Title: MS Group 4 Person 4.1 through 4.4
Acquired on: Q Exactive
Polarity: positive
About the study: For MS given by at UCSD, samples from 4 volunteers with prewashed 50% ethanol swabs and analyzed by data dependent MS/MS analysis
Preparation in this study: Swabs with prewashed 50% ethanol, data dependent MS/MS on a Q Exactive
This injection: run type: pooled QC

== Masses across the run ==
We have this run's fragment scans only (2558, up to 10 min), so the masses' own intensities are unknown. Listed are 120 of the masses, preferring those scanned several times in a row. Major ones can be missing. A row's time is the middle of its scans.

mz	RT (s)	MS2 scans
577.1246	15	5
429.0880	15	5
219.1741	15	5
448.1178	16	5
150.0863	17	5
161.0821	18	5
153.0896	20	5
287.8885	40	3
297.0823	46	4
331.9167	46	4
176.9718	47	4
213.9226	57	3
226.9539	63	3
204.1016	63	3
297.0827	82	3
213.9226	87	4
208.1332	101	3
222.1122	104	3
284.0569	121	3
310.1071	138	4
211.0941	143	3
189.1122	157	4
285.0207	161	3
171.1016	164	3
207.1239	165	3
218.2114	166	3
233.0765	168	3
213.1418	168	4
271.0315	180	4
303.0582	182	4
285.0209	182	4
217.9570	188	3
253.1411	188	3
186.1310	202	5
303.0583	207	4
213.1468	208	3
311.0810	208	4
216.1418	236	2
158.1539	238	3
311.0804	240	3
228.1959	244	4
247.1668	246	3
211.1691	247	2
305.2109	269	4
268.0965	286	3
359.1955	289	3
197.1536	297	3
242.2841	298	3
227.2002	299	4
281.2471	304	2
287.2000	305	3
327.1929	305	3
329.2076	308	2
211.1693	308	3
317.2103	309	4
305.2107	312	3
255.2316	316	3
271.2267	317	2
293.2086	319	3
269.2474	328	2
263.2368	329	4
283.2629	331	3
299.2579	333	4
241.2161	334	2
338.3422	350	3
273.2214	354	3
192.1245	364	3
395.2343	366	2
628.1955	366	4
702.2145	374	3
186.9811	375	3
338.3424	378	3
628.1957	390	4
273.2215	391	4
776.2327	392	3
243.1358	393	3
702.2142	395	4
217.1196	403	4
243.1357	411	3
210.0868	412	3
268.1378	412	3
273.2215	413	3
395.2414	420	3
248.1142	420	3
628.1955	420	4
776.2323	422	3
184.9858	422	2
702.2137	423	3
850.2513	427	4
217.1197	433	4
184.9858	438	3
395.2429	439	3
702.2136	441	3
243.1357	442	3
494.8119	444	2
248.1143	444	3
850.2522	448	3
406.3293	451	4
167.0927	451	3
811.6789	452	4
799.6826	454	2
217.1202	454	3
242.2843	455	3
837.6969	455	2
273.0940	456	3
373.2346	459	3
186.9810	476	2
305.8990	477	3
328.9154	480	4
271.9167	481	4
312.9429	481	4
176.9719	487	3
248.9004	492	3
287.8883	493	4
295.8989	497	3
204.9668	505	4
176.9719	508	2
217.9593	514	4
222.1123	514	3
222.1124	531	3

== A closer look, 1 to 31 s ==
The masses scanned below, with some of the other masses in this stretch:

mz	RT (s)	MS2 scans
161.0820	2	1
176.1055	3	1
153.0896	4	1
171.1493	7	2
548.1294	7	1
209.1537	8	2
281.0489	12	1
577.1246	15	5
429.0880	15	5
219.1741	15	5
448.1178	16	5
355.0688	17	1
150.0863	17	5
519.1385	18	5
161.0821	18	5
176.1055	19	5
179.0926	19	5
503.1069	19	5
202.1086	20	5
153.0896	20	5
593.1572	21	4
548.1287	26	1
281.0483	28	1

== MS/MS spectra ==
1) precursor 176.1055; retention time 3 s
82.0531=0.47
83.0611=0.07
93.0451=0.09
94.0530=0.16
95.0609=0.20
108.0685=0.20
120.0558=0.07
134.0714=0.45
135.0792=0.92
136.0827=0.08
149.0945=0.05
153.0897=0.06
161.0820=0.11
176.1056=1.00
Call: Small ions: 134.0714 C7H8N3+, 120.0558 C6H6N3+, 83.0611 C4H7N2+.

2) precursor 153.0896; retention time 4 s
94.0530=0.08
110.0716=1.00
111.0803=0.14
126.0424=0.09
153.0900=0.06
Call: Mass differences fit C2H2O to 111.0803. Small ions: 110.0716 C5H8N3+.

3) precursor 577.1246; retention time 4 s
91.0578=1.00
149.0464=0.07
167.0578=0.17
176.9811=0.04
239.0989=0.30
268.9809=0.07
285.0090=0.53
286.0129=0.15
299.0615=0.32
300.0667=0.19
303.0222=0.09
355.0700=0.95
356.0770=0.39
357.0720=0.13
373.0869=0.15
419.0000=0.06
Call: Reads as siloxane background ion. Confidence 0.95.

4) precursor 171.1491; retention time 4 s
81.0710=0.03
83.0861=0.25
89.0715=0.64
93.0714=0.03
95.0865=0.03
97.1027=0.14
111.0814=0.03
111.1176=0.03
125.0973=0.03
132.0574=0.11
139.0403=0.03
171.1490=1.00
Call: Ion C9H19N2O+, likely [M+H]+ of C9H18N2O; structure open. Confidence 0.88.
Possible structures for C9H18N2O [M+H]+ (probability): 3-Cyclohexyl-1,1-dimethylurea, CN(C)C(=O)NC1CCCCC1 (0.24); 1-Cyclohexyl-3-ethylurea, CCNC(=O)NC1CCCCC1 (0.05); none of these (0.71)
Peak formulas, by exact mass: m/z 81.0710 C6H9+ (loss of C3H10N2O); m/z 83.0861 C6H11+ (loss of C3H8N2O); m/z 89.0715 C3H9N2O+ (loss of C6H10); m/z 95.0865 C7H11+ (loss of C2H8N2O); m/z 111.0814 C7H11O+ (loss of C2H8N2); m/z 111.1176 C8H15+ (loss of CH4N2O); m/z 125.0973 C8H13O+ (loss of CH6N2); m/z 171.1490 precursor

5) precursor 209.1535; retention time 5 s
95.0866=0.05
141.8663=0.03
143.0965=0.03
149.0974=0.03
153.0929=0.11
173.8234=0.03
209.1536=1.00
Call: Ion formula probably C13H21O2+.

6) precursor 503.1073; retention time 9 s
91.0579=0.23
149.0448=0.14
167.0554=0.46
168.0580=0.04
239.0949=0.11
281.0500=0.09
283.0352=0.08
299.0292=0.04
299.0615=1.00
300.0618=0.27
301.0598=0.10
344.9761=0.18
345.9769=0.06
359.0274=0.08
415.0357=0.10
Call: Reads as siloxane background ion. Confidence 0.95.

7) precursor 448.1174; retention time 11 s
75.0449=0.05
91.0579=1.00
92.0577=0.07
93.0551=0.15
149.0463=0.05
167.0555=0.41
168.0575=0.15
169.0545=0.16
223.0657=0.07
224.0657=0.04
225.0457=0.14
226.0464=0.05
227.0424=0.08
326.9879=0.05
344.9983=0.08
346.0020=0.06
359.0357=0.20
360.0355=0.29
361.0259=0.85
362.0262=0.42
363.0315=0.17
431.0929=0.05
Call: Reads as metal adduct ion. Confidence 0.54.

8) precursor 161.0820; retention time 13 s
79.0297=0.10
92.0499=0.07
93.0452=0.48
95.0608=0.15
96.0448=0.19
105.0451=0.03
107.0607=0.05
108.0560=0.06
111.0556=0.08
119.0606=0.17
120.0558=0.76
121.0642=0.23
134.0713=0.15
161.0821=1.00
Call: Composition C8H9N4+; not identified further. Confidence 1.00.
Peak formulas, by exact mass: m/z 79.0297 C4H3N2+ (loss of C4H6N2); m/z 92.0499 C6H6N+ (loss of C2H3N3); m/z 93.0452 C5H5N2+ (loss of C3H4N2); m/z 95.0608 C5H7N2+ (loss of C3H2N2); m/z 105.0451 C6H5N2+ (loss of C2H4N2); m/z 107.0607 C6H7N2+ (loss of C2H2N2); m/z 108.0560 C5H6N3+ (loss of C3H3N); m/z 119.0606 C7H7N2+ (loss of CH2N2); m/z 120.0558 C6H6N3+ (loss of C2H3N); m/z 121.0642 C6H7N3+•; m/z 134.0713 C7H8N3+ (loss of HCN); m/z 161.0821 precursor

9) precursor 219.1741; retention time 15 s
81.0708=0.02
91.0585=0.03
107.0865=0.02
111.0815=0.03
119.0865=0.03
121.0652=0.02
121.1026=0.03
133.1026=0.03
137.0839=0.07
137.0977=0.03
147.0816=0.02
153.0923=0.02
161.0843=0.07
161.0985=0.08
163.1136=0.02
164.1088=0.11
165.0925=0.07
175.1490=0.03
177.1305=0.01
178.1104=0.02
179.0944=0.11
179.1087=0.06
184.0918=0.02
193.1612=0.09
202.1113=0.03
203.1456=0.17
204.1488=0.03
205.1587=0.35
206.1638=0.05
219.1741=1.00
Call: Ion formula probably C15H23O+.

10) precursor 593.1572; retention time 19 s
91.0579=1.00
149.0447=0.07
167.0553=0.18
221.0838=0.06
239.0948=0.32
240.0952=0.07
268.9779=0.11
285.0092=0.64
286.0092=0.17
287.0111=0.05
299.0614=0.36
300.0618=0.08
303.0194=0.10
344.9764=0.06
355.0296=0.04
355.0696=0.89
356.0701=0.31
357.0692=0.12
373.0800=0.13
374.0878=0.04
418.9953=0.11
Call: Reads as siloxane background ion. Confidence 0.95.

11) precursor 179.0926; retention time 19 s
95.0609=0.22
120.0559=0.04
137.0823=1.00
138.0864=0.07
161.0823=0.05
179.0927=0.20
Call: Composition C8H11N4O+; not identified further. Confidence 1.00.
Peak formulas, by exact mass: m/z 95.0609 C5H7N2+ (loss of C3H4N2O); m/z 120.0559 C6H6N3+ (loss of C2H5NO); m/z 137.0823 C6H9N4+ (loss of C2H2O); m/z 161.0823 C8H9N4+ (loss of H2O); m/z 179.0927 precursor

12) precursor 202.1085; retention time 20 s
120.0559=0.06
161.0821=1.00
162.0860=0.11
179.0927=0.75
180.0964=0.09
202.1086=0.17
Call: Composition C10H12N5+; not identified further. Confidence 0.99.
Peak formulas, by exact mass: m/z 120.0559 C6H6N3+ (loss of C4H6N2); m/z 161.0821 C8H9N4+ (loss of C2H3N); m/z 202.1086 precursor

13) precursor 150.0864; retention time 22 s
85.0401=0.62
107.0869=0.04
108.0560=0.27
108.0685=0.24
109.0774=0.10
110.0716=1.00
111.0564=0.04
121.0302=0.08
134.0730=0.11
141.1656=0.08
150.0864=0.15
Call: Unknown.

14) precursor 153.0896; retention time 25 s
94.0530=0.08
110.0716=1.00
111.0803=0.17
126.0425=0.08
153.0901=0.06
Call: Reads as inorganic or metal-containing ion. This scan alone may not settle the call. Confidence 0.68.

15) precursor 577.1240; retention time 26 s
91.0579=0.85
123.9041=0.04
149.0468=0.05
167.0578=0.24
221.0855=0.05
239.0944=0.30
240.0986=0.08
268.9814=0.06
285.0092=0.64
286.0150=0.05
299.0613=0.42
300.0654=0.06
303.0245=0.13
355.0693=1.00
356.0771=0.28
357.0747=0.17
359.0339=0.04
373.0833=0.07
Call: Reads as siloxane background ion. Confidence 0.95.

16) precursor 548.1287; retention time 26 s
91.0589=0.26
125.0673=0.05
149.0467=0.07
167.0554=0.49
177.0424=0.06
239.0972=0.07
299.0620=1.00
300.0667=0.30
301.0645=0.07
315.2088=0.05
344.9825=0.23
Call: Reads as siloxane background ion. Confidence 0.95.

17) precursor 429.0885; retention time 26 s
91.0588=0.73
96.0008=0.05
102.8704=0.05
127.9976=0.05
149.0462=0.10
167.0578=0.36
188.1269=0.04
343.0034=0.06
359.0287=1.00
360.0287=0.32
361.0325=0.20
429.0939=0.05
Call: Reads as siloxane background ion. Confidence 0.95.

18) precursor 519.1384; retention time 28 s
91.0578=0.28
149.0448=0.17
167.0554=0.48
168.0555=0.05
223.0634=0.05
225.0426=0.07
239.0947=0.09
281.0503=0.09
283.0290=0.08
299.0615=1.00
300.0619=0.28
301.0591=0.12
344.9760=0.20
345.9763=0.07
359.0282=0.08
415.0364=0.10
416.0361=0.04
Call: Reads as siloxane background ion. Confidence 0.95.

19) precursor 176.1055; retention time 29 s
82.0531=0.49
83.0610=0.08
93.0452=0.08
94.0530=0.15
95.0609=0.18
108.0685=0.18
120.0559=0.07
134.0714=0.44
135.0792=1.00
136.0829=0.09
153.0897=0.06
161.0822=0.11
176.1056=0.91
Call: Small ions: 134.0714 C7H8N3+, 120.0559 C6H6N3+, 83.0610 C4H7N2+.

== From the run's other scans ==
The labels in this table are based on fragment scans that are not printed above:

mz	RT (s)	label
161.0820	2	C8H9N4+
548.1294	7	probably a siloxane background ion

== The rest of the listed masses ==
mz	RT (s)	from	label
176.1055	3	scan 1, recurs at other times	no label (perhaps background, or a peak's tail)
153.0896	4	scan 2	no label
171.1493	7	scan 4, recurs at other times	probably C9H18N2O [M+H]+ (perhaps background, or a peak's tail)
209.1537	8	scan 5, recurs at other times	tentatively C13H21O2+ (perhaps background, or a peak's tail)
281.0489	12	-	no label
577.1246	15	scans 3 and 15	probably a siloxane background ion
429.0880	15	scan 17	probably a siloxane background ion
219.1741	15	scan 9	tentatively C15H23O+
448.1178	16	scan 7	probably a metal adduct ion
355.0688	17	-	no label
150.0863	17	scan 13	no label
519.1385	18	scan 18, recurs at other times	probably a siloxane background ion (perhaps background, or a peak's tail)
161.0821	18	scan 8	C8H9N4+
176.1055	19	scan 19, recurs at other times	no label (perhaps background, or a peak's tail)
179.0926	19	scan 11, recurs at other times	C8H11N4O+ (perhaps background, or a peak's tail)
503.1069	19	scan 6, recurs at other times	probably a siloxane background ion (perhaps background, or a peak's tail)
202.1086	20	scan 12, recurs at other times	C10H12N5+ (perhaps background, or a peak's tail)
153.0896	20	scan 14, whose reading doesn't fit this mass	no label
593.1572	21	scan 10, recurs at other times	probably a siloxane background ion (perhaps background, or a peak's tail)
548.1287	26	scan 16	probably a siloxane background ion
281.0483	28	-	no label